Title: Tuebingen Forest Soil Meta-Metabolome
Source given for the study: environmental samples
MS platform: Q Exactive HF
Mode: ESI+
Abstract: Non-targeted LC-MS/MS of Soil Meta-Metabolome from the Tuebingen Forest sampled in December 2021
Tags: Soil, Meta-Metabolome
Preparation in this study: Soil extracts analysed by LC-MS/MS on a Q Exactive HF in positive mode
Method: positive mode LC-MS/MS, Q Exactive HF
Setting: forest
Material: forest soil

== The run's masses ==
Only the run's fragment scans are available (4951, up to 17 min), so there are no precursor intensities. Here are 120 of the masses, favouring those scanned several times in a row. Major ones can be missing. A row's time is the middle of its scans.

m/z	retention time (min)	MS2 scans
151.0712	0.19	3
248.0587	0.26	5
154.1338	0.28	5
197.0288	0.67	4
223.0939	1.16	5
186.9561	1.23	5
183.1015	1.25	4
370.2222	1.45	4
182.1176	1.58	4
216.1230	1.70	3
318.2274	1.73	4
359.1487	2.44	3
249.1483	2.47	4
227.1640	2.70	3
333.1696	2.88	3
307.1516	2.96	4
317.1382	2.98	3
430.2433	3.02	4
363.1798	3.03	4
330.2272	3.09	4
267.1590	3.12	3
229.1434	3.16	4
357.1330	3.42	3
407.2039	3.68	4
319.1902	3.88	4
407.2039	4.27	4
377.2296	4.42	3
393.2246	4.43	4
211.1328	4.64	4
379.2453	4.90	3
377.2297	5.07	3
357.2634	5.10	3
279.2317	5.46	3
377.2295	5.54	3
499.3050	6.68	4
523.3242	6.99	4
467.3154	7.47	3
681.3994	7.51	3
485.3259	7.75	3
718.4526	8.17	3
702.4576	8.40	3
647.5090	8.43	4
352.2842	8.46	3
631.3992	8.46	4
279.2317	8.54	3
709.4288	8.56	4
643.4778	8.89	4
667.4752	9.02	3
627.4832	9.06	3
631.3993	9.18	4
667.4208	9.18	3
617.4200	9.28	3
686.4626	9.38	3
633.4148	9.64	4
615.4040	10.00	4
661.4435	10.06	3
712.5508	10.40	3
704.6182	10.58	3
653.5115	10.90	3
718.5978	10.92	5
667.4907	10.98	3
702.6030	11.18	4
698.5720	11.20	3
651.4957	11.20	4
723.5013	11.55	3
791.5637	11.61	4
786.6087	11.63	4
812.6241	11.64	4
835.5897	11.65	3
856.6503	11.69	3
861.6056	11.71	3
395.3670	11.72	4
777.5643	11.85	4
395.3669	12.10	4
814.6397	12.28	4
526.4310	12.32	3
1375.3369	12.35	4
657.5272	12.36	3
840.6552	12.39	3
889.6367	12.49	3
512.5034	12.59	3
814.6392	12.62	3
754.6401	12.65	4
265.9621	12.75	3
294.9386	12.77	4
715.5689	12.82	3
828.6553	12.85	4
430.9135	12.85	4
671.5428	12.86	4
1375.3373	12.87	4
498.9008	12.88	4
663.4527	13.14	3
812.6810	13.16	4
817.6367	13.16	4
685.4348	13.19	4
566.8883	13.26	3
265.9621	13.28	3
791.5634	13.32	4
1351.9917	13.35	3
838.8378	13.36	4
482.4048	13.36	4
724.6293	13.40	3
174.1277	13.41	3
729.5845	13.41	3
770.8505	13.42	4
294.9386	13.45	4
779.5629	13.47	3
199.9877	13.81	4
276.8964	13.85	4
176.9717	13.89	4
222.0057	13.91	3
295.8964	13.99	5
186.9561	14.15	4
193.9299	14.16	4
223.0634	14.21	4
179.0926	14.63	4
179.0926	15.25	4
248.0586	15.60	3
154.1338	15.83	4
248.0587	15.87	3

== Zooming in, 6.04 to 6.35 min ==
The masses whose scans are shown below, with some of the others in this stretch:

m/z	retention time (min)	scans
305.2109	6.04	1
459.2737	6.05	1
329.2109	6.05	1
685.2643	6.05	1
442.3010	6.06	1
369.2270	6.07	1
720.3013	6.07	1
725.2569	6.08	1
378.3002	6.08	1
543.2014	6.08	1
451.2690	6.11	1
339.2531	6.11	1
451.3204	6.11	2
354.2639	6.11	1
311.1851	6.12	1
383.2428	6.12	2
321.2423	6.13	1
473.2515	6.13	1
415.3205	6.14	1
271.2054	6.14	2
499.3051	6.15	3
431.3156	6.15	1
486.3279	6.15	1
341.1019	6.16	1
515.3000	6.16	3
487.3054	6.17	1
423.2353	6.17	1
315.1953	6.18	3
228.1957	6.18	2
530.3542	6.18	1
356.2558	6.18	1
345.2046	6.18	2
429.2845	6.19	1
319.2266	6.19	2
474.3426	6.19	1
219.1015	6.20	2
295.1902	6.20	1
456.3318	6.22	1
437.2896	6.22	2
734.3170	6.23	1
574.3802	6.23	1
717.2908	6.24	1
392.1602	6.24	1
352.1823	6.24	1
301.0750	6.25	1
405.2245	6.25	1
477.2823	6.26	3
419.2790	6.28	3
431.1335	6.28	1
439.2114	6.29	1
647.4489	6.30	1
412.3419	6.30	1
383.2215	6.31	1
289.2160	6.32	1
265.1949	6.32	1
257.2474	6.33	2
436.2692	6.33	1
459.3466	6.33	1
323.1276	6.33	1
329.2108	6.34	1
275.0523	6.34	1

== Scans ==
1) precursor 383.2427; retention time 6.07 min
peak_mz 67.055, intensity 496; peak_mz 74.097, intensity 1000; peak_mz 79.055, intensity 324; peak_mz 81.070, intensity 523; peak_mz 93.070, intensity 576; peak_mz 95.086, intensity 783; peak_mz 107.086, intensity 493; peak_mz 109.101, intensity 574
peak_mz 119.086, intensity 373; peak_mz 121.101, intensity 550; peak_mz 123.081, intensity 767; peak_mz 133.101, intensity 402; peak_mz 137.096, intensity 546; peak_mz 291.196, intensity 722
Likely formula C21H34O6 ([M+H]+, ion C21H35O6+). Confidence 0.73.
Annotated peaks:
m/z 67.055 C5H7+
m/z 79.055 C6H7+
m/z 81.070 C6H9+
m/z 93.070 C7H9+
m/z 95.086 C7H11+
m/z 107.086 C8H11+
m/z 109.101 C8H13+
m/z 119.086 C9H11+
m/z 123.081 C8H11O+
m/z 137.096 C9H13O+
m/z 291.196 C18H27O3+ (loss of C3H8O3)

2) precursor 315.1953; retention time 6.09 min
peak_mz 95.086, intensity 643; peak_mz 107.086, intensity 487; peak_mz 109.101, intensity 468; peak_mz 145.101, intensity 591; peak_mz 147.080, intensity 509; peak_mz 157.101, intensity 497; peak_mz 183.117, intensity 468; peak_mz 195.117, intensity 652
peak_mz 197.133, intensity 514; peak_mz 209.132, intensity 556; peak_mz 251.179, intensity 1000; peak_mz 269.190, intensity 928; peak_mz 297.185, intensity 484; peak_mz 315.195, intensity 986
Ion formula C20H27O3+; adduct and structure open. Confidence 1.00.
Annotated peaks:
m/z 95.086 C7H11+
m/z 107.086 C8H11+
m/z 109.101 C8H13+
m/z 147.080 C10H11O+ (loss of C10H16O2)
m/z 183.117 C14H15+ (loss of C6H12O3)
m/z 195.117 C15H15+ (loss of C5H12O3)
m/z 197.133 C15H17+ (loss of C5H10O3)
m/z 209.132 C16H17+ (loss of C4H10O3)
m/z 251.179 C19H23+ (loss of CH2O2 + H2O)
m/z 269.190 C19H25O+ (loss of CH2O2)
m/z 297.185 C20H25O2+ (loss of H2O)
m/z 315.195 C20H27O3+ (precursor)

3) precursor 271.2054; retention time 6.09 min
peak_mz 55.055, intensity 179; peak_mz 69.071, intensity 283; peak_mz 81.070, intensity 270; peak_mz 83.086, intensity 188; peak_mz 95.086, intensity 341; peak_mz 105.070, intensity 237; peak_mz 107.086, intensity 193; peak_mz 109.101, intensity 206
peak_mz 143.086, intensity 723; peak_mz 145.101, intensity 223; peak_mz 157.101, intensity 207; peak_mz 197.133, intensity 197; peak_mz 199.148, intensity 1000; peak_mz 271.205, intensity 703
Ion formula C19H27O+; adduct and structure open. Confidence 1.00.
Annotated peaks:
m/z 55.055 C4H7+
m/z 69.071 C5H9+
m/z 81.070 C6H9+ (loss of C13H18O)
m/z 83.086 C6H11+ (loss of C13H16O)
m/z 95.086 C7H11+ (loss of C12H16O)
m/z 105.070 C8H9+ (loss of C11H18O)
m/z 107.086 C8H11+ (loss of C11H16O)
m/z 109.101 C8H13+ (loss of C11H14O)
m/z 143.086 C11H11+ (loss of C8H16O)
m/z 197.133 C15H17+ (loss of C4H10O)
m/z 199.148 C15H19+ (loss of C4H8O)
m/z 271.205 C19H27O+ (precursor)

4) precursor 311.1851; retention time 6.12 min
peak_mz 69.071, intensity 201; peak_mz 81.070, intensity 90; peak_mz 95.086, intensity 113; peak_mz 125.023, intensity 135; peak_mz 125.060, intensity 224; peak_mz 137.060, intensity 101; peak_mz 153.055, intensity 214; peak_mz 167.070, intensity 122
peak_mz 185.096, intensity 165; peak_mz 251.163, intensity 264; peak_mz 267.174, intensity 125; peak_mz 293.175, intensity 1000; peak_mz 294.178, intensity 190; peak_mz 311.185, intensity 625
Likely formula C17H26O5 ([M+H]+, ion C17H27O5+). Confidence 0.92.
Annotated peaks:
m/z 69.071 C5H9+
m/z 81.070 C6H9+
m/z 95.086 C7H11+
m/z 125.023 C6H5O3+ (loss of C11H22O2)
m/z 125.060 C7H9O2+ (loss of C10H18O3)
m/z 137.060 C8H9O2+ (loss of C9H18O3)
m/z 153.055 C8H9O3+ (loss of C9H18O2)
m/z 167.070 C9H11O3+ (loss of C8H16O2)
m/z 293.175 C17H25O4+ (loss of H2O)
m/z 311.185 C17H27O5+ (precursor)

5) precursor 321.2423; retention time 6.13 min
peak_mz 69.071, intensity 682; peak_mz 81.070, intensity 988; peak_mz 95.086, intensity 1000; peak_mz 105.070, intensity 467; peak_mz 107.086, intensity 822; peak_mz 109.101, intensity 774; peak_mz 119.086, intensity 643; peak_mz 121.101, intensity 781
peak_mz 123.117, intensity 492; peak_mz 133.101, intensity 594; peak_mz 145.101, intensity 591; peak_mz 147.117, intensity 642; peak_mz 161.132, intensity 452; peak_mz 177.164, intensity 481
Ion formula C20H33O3+; adduct and structure open. Confidence 1.00.
Annotated peaks:
m/z 69.071 C5H9+
m/z 81.070 C6H9+
m/z 95.086 C7H11+
m/z 105.070 C8H9+
m/z 107.086 C8H11+
m/z 109.101 C8H13+
m/z 119.086 C9H11+
m/z 161.132 C12H17+ (loss of C8H16O3)
m/z 177.164 C13H21+ (loss of C7H12O3)

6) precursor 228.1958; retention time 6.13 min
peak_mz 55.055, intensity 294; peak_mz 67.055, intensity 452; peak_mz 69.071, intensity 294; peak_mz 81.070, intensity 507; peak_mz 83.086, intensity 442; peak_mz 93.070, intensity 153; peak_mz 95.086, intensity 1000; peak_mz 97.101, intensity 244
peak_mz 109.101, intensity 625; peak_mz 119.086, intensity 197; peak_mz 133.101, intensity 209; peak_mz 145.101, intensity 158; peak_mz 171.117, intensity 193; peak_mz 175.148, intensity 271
Ion formula C13H26NO2+; adduct and structure open. Confidence 1.00.
Annotated peaks:
m/z 55.055 C4H7+ (loss of C9H19NO2)
m/z 67.055 C5H7+ (loss of C8H19NO2)
m/z 69.071 C5H9+ (loss of C8H17NO2)
m/z 81.070 C6H9+ (loss of C7H17NO2)
m/z 83.086 C6H11+ (loss of C7H15NO2)
m/z 93.070 C7H9+
m/z 95.086 C7H11+ (loss of C6H15NO2)
m/z 97.101 C7H13+ (loss of C6H13NO2)
m/z 109.101 C8H13+ (loss of C5H13NO2)
m/z 119.086 C9H11+
m/z 175.148 C13H19+ (loss of 2 H2O + NH3)

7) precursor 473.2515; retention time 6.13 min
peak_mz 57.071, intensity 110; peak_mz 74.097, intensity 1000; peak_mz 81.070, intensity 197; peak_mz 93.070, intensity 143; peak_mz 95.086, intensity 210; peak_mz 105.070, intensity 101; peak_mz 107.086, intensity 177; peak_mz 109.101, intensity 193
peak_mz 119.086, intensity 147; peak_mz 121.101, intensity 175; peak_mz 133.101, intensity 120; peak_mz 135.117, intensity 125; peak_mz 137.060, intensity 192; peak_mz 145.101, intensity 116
Low-mass fragments fit 119.086 C9H11+, 109.101 C8H13+, 107.086 C8H11+, 105.070 C8H9+, 95.086 C7H11+, 93.070 C7H9+, 81.070 C6H9+. No confident formula. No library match.

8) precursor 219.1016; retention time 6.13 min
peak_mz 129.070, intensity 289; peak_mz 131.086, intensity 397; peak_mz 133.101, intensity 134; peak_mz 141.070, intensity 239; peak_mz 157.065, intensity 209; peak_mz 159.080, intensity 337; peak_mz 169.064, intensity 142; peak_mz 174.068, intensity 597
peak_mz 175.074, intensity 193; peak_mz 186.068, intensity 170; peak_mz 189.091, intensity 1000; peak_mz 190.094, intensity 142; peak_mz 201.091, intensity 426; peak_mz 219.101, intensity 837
Ion formula C13H15O3+; adduct and structure open. Confidence 1.00.
Annotated peaks:
m/z 129.070 C10H9+ (loss of C3H6O3)
m/z 141.070 C11H9+ (loss of C2H6O3)
m/z 157.065 C11H9O+ (loss of C2H6O2)
m/z 159.080 C11H11O+ (loss of C2H4O2)
m/z 169.064 C12H9O+
m/z 174.068 C11H10O2+•
m/z 186.068 C12H10O2+•
m/z 189.091 C12H13O2+ (loss of CH2O)
m/z 201.091 C13H13O2+ (loss of H2O)
m/z 219.101 C13H15O3+ (precursor)

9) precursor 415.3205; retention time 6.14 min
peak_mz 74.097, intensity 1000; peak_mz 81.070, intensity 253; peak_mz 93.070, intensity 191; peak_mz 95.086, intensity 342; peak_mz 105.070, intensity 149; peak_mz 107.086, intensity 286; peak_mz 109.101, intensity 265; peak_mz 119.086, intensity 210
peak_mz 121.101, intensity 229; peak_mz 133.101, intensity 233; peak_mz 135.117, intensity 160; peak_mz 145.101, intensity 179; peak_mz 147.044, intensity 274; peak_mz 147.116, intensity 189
Ion formula C27H43O3+; adduct and structure open. Confidence 0.98.
Annotated peaks:
m/z 81.070 C6H9+
m/z 93.070 C7H9+
m/z 95.086 C7H11+
m/z 105.070 C8H9+
m/z 107.086 C8H11+
m/z 109.101 C8H13+
m/z 119.086 C9H11+
m/z 147.044 C9H7O2+

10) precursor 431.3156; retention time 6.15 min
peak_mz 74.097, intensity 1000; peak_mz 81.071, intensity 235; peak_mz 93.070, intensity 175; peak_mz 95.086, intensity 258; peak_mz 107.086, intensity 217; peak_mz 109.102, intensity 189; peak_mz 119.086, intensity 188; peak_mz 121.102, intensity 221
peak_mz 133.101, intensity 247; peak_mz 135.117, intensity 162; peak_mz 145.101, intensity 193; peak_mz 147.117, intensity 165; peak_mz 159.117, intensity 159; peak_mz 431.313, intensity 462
Ion formula C27H43O4+; adduct and structure open. Confidence 0.96.
Annotated peaks:
m/z 81.071 C6H9+
m/z 93.070 C7H9+
m/z 95.086 C7H11+
m/z 107.086 C8H11+
m/z 109.102 C8H13+
m/z 119.086 C9H11+
m/z 431.313 C27H43O4+ (precursor)

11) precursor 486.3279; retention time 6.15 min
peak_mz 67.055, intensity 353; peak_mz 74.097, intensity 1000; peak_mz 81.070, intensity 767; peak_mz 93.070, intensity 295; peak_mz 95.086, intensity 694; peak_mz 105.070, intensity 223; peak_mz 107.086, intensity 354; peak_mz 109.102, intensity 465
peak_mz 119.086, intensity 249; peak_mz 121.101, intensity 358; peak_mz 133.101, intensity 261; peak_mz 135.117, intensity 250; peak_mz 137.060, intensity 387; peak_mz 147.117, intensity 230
Ion formula probably C30H45O5+. What was isolated is the M+1 isotope of that ion. Confidence 0.70.

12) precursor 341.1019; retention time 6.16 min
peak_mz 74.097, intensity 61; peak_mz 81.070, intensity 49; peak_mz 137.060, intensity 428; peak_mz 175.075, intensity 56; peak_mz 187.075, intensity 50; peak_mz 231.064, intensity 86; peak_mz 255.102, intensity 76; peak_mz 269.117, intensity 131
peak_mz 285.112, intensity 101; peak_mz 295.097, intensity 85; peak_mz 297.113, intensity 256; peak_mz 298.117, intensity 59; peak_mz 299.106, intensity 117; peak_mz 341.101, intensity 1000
Ion formula C19H17O6+; adduct and structure open. Confidence 0.97.
Annotated peaks:
m/z 81.070 C6H9+
m/z 137.060 C8H9O2+
m/z 175.075 C11H11O2+ (loss of C8H6O4)
m/z 187.075 C12H11O2+ (loss of C7H6O4)
m/z 255.102 C16H15O3+ (loss of C3H2O3)
m/z 269.117 C17H17O3+ (loss of C2O3)
m/z 285.112 C17H17O4+ (loss of C2O2)
m/z 295.097 C18H15O4+ (loss of CH2O2)
m/z 297.113 C18H17O4+ (loss of CO2)
m/z 341.101 C19H17O6+ (precursor)

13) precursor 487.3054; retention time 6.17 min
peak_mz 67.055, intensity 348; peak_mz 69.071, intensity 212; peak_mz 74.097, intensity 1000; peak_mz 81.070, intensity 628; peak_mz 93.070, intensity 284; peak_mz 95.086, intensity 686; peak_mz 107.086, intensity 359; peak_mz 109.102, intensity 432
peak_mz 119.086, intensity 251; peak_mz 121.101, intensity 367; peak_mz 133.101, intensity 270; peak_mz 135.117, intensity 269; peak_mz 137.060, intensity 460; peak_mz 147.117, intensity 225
Ion formula probably C29H43O6+. This spectrum alone may not be enough to confirm it. Confidence 0.64.
Annotated peaks:
m/z 67.055 C5H7+
m/z 69.071 C5H9+
m/z 81.070 C6H9+
m/z 93.070 C7H9+
m/z 95.086 C7H11+
m/z 107.086 C8H11+
m/z 109.102 C8H13+
m/z 119.086 C9H11+
m/z 137.060 C8H9O2+

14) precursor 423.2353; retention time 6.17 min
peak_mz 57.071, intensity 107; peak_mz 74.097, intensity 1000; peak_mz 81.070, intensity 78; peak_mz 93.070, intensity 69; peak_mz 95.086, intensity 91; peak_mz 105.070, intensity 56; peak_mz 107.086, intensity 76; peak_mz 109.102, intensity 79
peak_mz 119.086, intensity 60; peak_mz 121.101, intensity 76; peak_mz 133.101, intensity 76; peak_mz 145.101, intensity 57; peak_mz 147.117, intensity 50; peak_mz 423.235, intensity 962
Low-mass fragments fit 119.086 C9H11+, 109.102 C8H13+, 107.086 C8H11+, 105.070 C8H9+, 95.086 C7H11+, 93.070 C7H9+. No confident formula. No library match.

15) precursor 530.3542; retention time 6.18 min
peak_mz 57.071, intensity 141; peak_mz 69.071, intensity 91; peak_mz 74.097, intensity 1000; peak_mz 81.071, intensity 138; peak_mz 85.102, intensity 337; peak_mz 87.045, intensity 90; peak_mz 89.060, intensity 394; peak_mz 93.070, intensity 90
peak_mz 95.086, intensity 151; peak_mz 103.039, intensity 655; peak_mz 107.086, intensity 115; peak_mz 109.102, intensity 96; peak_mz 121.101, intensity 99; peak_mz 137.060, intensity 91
Ion formula C24H52NO11+; adduct and structure open. Confidence 0.91. Likely class: Carboxylic acids and derivatives. A better scan would help confirm this.
Annotated peaks:
m/z 57.071 C4H9+
m/z 69.071 C5H9+
m/z 81.071 C6H9+
m/z 85.102 C6H13+
m/z 87.045 C4H7O2+
m/z 89.060 C4H9O2+
m/z 93.070 C7H9+
m/z 95.086 C7H11+
m/z 103.039 C4H7O3+
m/z 107.086 C8H11+
m/z 109.102 C8H13+
m/z 137.060 C8H9O2+

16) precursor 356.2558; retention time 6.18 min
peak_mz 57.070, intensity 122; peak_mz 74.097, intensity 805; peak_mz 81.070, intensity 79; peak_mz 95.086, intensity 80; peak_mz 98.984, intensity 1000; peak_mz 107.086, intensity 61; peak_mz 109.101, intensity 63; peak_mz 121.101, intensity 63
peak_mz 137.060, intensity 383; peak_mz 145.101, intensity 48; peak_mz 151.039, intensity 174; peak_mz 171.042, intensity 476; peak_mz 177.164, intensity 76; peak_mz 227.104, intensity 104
Ion formula probably C21H35NNaO2+. This ion alone may not settle the call. Confidence 0.89.
Annotated peaks:
m/z 57.070 C4H9+
m/z 74.097 C4H12N+
m/z 81.070 C6H9+
m/z 95.086 C7H11+
m/z 107.086 C8H11+
m/z 109.101 C8H13+
m/z 137.060 C8H9O2+
m/z 171.042 C9H8NaO2+ (loss of C12H27N)
m/z 177.164 C13H21+ (loss of C8H14NNaO2)
m/z 227.104 C13H16NaO2+ (loss of C8H19N)

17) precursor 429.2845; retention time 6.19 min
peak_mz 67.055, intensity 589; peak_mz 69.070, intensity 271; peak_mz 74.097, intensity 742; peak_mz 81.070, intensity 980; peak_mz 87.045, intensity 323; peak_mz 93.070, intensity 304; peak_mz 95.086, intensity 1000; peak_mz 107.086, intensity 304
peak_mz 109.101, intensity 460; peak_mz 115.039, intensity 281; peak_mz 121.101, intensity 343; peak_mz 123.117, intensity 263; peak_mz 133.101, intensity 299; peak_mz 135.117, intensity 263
Low-mass fragments fit 115.039 C5H7O3+, 109.101 C8H13+, 107.086 C8H11+, 95.086 C7H11+, 93.070 C7H9+, 87.045 C4H7O2+, 81.070 C6H9+, 74.097 C4H12N+. No confident formula. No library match.

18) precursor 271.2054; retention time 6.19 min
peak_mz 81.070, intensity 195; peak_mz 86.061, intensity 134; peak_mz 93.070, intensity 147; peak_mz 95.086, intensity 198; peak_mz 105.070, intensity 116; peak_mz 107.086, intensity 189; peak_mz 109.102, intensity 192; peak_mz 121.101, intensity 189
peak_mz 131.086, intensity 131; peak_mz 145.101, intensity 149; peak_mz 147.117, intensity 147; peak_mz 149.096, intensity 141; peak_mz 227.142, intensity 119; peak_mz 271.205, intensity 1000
Ion formula C19H27O+; adduct and structure open. Confidence 1.00.
Annotated peaks:
m/z 81.070 C6H9+ (loss of C13H18O)
m/z 93.070 C7H9+ (loss of C12H18O)
m/z 95.086 C7H11+ (loss of C12H16O)
m/z 105.070 C8H9+ (loss of C11H18O)
m/z 107.086 C8H11+ (loss of C11H16O)
m/z 109.102 C8H13+ (loss of C11H14O)
m/z 227.142 C16H19O+ (loss of C3H8)
m/z 271.205 C19H27O+ (precursor)

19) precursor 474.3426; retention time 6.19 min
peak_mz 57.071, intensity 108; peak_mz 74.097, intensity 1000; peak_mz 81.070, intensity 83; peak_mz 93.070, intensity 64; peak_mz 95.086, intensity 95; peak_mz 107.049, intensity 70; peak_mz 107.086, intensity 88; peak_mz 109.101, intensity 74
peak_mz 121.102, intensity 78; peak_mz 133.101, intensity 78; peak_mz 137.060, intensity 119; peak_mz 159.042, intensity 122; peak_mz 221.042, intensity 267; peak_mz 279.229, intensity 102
Ion formula probably C25H48NO7+. This ion alone may not settle the call. Confidence 0.74.
Annotated peaks:
m/z 57.071 C4H9+
m/z 74.097 C4H12N+
m/z 81.070 C6H9+
m/z 93.070 C7H9+
m/z 95.086 C7H11+
m/z 107.049 C7H7O+
m/z 107.086 C8H11+
m/z 109.101 C8H13+
m/z 137.060 C8H9O2+

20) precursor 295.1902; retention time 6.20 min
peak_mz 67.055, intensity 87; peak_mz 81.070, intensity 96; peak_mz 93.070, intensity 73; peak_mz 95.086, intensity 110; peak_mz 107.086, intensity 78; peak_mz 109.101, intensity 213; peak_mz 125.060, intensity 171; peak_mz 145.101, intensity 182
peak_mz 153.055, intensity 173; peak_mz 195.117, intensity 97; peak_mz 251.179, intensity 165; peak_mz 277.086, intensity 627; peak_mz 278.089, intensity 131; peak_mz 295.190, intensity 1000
Ion formula probably C17H27O4+. Confidence 0.89.
Ranked candidates for C17H26O4 [M+H]+:
Phytuberin, CC(=O)OC(C)(C)C1CCC2(C)COC3(C)C=COC23C1 (14%)
something else (86%)
Annotated peaks:
m/z 67.055 C5H7+
m/z 81.070 C6H9+
m/z 93.070 C7H9+
m/z 95.086 C7H11+
m/z 107.086 C8H11+ (loss of C9H16O4)
m/z 109.101 C8H13+ (loss of C9H14O4)
m/z 125.060 C7H9O2+ (loss of C10H18O2)
m/z 153.055 C8H9O3+ (loss of C9H18O)
m/z 195.117 C15H15+
m/z 295.190 C17H27O4+ (precursor)

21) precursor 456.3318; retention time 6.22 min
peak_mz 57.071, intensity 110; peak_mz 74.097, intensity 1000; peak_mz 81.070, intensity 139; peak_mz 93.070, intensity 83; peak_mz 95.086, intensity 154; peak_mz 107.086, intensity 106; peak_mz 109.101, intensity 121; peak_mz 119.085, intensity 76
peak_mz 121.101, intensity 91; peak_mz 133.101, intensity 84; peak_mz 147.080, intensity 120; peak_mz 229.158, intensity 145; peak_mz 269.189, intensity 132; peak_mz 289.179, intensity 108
Ion formula probably C25H46NO6+. Confidence 0.76.
Annotated peaks:
m/z 57.071 C4H9+
m/z 81.070 C6H9+
m/z 93.070 C7H9+
m/z 95.086 C7H11+
m/z 107.086 C8H11+
m/z 109.101 C8H13+
m/z 119.085 C9H11+
m/z 147.080 C10H11O+
m/z 229.158 C16H21O+

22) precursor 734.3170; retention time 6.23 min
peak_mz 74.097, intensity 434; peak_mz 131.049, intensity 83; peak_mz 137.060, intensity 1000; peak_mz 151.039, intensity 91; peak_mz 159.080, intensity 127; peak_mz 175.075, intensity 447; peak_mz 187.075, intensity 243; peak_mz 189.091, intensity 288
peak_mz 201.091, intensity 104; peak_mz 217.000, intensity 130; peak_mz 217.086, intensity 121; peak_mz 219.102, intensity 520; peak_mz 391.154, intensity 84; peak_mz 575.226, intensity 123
Ion formula C40H48NO12+; adduct and structure open. Confidence 0.99.
Annotated peaks:
m/z 131.049 C9H7O+
m/z 137.060 C8H9O2+
m/z 151.039 C8H7O3+
m/z 159.080 C11H11O+
m/z 175.075 C11H11O2+
m/z 187.075 C12H11O2+
m/z 189.091 C12H13O2+
m/z 201.091 C13H13O2+
m/z 217.086 C13H13O3+
m/z 219.102 C13H15O3+
m/z 391.154 C24H23O5+

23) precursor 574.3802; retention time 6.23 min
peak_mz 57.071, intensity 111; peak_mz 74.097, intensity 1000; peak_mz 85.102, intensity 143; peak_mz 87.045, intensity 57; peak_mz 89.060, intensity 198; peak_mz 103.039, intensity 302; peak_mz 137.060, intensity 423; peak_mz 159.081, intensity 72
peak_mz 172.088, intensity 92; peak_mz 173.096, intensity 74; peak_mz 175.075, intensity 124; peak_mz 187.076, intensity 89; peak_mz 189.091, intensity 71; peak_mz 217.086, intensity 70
Ion formula probably C26H56NO12+. A better scan would help confirm this. Confidence 0.84.
Annotated peaks:
m/z 57.071 C4H9+
m/z 85.102 C6H13+
m/z 87.045 C4H7O2+
m/z 89.060 C4H9O2+
m/z 103.039 C4H7O3+
m/z 137.060 C8H9O2+
m/z 159.081 C11H11O+
m/z 173.096 C12H13O+
m/z 175.075 C11H11O2+
m/z 187.076 C12H11O2+
m/z 189.091 C12H13O2+
m/z 217.086 C13H13O3+

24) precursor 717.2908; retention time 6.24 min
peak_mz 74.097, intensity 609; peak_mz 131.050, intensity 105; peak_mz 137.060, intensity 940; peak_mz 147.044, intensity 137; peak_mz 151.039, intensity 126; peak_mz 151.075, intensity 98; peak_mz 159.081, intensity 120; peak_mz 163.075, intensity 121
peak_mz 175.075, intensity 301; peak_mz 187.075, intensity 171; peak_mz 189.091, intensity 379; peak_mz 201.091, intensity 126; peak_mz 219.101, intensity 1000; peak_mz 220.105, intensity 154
Likely formula C40H44O12 ([M+H]+, ion C40H45O12+). Confidence 0.79.
Annotated peaks:
m/z 131.050 C9H7O+
m/z 137.060 C8H9O2+
m/z 147.044 C9H7O2+
m/z 151.039 C8H7O3+
m/z 151.075 C9H11O2+
m/z 159.081 C11H11O+
m/z 163.075 C10H11O2+
m/z 175.075 C11H11O2+
m/z 187.075 C12H11O2+
m/z 189.091 C12H13O2+
m/z 201.091 C13H13O2+
m/z 219.101 C13H15O3+

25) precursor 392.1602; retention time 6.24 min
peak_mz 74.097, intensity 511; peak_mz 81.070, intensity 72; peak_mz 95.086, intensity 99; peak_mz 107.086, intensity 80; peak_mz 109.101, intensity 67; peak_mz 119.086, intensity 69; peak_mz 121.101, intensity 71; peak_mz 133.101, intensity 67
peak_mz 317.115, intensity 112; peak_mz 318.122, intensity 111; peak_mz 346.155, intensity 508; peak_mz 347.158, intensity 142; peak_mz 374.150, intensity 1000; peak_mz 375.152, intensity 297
Mass differences fit H2O to 374.150, CH2O2 to 346.155. Low-mass fragments fit 119.086 C9H11+, 109.101 C8H13+, 107.086 C8H11+, 95.086 C7H11+, 81.070 C6H9+. No confident formula. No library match.

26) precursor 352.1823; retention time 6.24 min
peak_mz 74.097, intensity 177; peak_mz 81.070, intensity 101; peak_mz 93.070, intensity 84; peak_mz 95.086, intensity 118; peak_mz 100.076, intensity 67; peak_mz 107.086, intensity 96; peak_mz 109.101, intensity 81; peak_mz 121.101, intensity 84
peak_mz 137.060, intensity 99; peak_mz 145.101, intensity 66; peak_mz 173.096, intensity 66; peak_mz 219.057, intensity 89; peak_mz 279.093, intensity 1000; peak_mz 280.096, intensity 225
Low-mass fragments fit 137.060 C8H9O2+, 109.101 C8H13+, 107.086 C8H11+, 100.076 C5H10NO+, 95.086 C7H11+, 93.070 C7H9+, 81.070 C6H9+, 74.097 C4H12N+. No confident formula. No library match.

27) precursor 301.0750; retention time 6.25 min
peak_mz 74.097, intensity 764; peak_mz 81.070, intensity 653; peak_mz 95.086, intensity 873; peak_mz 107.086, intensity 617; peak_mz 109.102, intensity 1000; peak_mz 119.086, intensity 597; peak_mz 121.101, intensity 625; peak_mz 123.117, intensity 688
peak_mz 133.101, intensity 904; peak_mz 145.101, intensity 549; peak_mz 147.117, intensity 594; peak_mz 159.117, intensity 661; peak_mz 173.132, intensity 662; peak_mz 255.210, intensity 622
Ion formula probably C18H15NaOP+. This ion alone may not settle the call.

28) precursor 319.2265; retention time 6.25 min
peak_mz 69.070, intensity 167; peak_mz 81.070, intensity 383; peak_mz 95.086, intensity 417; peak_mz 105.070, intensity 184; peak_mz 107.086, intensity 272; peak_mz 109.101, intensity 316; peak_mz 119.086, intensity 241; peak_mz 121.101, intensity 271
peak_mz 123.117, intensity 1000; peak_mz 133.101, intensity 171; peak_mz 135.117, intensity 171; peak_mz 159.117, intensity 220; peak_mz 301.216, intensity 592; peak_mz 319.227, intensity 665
Ion formula C20H31O3+; adduct and structure open. Confidence 1.00.
Annotated peaks:
m/z 69.070 C5H9+
m/z 81.070 C6H9+
m/z 95.086 C7H11+
m/z 105.070 C8H9+
m/z 107.086 C8H11+
m/z 109.101 C8H13+
m/z 119.086 C9H11+
m/z 301.216 C20H29O2+ (loss of H2O)
m/z 319.227 C20H31O3+ (precursor)

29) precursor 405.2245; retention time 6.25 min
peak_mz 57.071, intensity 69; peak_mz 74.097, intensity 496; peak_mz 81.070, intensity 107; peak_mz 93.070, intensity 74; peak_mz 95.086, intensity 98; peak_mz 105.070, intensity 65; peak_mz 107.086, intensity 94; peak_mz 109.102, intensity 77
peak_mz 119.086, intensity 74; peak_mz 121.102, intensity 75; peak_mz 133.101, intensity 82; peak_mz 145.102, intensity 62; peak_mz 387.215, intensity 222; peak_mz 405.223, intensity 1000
Ion formula C21H34NaO6+; adduct and structure open. This ion alone may not settle the call. Confidence 0.97.
Annotated peaks:
m/z 57.071 C4H9+
m/z 81.070 C6H9+
m/z 93.070 C7H9+
m/z 95.086 C7H11+
m/z 105.070 C8H9+
m/z 107.086 C8H11+
m/z 109.102 C8H13+
m/z 119.086 C9H11+
m/z 387.215 C21H32NaO5+ (loss of H2O)
m/z 405.223 C21H34NaO6+ (precursor)

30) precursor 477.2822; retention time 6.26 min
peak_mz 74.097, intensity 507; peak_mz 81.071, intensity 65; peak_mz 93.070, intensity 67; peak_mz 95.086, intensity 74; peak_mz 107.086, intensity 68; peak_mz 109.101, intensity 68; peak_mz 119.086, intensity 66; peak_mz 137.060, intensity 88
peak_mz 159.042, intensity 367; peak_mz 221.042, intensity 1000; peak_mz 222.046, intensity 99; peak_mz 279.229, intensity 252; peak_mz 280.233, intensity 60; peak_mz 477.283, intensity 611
Ion formula probably C25H42NaO7+. This ion alone may not settle the call. Confidence 0.80.
Annotated peaks:
m/z 81.071 C6H9+
m/z 93.070 C7H9+
m/z 95.086 C7H11+
m/z 107.086 C8H11+
m/z 109.101 C8H13+
m/z 119.086 C9H11+
m/z 137.060 C8H9O2+
m/z 159.042 C8H8NaO2+
m/z 221.042 C9H10NaO5+
m/z 279.229 C16H32NaO2+ (loss of C9H10O5)
m/z 477.283 C25H42NaO7+ (precursor)

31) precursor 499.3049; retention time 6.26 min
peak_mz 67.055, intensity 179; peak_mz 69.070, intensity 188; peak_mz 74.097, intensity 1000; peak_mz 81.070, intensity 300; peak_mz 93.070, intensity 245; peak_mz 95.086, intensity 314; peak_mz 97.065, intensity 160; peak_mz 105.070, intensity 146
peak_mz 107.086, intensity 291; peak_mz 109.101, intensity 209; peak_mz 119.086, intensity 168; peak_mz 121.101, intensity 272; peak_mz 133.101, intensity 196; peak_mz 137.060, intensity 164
Ion formula probably C30H43O6+. Confidence 0.82.
Annotated peaks:
m/z 67.055 C5H7+
m/z 69.070 C5H9+
m/z 81.070 C6H9+
m/z 93.070 C7H9+
m/z 95.086 C7H11+
m/z 97.065 C6H9O+
m/z 105.070 C8H9+
m/z 107.086 C8H11+
m/z 109.101 C8H13+
m/z 119.086 C9H11+
m/z 137.060 C8H9O2+

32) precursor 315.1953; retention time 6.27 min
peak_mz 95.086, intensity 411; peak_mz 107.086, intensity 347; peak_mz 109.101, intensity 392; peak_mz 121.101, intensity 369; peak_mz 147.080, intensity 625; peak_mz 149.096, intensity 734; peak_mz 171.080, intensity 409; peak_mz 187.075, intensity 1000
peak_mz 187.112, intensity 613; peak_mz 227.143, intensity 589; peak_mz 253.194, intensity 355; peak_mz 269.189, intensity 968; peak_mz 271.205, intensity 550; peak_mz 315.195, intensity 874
Ion formula C20H27O3+; adduct and structure open. Confidence 0.99.
Annotated peaks:
m/z 95.086 C7H11+
m/z 107.086 C8H11+
m/z 109.101 C8H13+
m/z 147.080 C10H11O+ (loss of C10H16O2)
m/z 171.080 C12H11O+ (loss of C8H16O2)
m/z 187.075 C12H11O2+ (loss of C8H16O)
m/z 187.112 C13H15O+ (loss of C7H12O2)
m/z 227.143 C16H19O+ (loss of C4H8O2)
m/z 271.205 C19H27O+ (loss of CO2)
m/z 315.195 C20H27O3+ (precursor)

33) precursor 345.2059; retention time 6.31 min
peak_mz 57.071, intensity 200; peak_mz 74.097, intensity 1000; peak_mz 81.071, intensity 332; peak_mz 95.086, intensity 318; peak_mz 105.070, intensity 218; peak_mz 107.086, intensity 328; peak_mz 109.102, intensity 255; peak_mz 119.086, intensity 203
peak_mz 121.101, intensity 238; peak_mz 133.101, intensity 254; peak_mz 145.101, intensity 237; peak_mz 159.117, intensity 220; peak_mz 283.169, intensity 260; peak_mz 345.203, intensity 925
Low-mass fragments fit 119.086 C9H11+, 109.102 C8H13+, 107.086 C8H11+, 105.070 C8H9+, 95.086 C7H11+. No confident formula. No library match.

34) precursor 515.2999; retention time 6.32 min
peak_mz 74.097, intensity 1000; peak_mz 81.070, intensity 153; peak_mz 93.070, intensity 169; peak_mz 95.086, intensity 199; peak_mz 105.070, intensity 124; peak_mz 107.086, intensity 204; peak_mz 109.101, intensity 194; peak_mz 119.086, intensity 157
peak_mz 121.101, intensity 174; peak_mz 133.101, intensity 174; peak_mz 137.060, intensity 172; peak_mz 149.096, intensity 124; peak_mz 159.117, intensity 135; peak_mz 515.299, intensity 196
Ion formula probably C30H43O7+. Confidence 0.82.
Annotated peaks:
m/z 81.070 C6H9+
m/z 93.070 C7H9+
m/z 95.086 C7H11+
m/z 105.070 C8H9+
m/z 107.086 C8H11+
m/z 109.101 C8H13+
m/z 119.086 C9H11+
m/z 137.060 C8H9O2+
m/z 515.299 C30H43O7+ (precursor)

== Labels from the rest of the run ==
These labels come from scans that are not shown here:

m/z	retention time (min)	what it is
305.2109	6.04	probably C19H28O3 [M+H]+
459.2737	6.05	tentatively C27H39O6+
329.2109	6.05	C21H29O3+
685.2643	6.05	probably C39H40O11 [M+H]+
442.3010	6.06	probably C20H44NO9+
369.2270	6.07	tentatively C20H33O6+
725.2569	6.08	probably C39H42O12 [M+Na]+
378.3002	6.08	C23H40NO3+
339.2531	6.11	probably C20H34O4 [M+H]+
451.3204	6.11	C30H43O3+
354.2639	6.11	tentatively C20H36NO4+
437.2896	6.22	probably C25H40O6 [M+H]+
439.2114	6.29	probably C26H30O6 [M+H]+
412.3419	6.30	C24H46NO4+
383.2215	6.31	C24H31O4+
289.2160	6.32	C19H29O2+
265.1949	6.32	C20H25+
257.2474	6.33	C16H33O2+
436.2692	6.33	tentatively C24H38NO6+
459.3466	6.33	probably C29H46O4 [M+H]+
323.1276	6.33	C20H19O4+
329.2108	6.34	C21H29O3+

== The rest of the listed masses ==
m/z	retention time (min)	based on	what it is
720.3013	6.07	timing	probably [M+NH4]+ of the molecule that gives 725.2569 (C39H42O12)
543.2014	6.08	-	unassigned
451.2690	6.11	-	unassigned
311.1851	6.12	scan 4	probably C17H26O5 [M+H]+
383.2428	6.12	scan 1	probably C21H34O6 [M+H]+
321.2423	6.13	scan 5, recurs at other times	C20H33O3+ (perhaps background, or a peak's tail)
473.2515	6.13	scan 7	unassigned
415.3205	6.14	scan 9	C27H43O3+
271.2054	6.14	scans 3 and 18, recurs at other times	C19H27O+ (perhaps background, or a peak's tail)
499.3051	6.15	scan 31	tentatively C30H43O6+
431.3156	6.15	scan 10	C27H43O4+
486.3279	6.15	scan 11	perhaps an isotope peak of C30H45O5+
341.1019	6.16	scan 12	C19H17O6+
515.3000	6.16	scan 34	tentatively C30H43O7+
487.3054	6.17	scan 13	tentatively C29H43O6+
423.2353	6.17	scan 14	unassigned
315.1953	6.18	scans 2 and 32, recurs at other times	C20H27O3+ (perhaps background, or a peak's tail)
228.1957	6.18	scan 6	C13H26NO2+
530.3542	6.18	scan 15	probably C24H52NO11+
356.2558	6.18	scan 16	tentatively C21H35NNaO2+
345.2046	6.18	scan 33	unassigned
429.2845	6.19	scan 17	unassigned
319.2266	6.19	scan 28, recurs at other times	C20H31O3+ (perhaps background, or a peak's tail)
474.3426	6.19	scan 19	tentatively C25H48NO7+
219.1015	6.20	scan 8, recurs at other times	C13H15O3+ (perhaps background, or a peak's tail)
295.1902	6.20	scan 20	tentatively C17H27O4+
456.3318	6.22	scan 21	tentatively C25H46NO6+
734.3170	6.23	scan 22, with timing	probably [M+NH4]+ of the molecule that gives 717.2908 (C40H44O12)
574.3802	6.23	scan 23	tentatively C26H56NO12+
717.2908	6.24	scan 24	probably C40H44O12 [M+H]+
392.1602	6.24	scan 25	unassigned
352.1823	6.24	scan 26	unassigned
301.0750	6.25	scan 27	tentatively C18H15NaOP+
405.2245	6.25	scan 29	probably C21H34NaO6+
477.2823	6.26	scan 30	tentatively C25H42NaO7+
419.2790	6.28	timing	probably [M+H-H2O]+ of the molecule that gives 437.2896 (C25H40O6)
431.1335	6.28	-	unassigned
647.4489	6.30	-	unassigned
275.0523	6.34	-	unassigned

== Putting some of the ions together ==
- At 6.08 min, 2 masses probably come from one molecule, C39H42O12: 725.2569 [M+Na]+ and 720.3013 [M+NH4]+.
- At 6.22 min, 2 masses probably come from one molecule, C25H40O6: 437.2896 [M+H]+ and 419.2790 [M+H-H2O]+.
- At 6.24 min, 2 masses probably come from one molecule, C40H44O12: 717.2908 [M+H]+ and 734.3170 [M+NH4]+.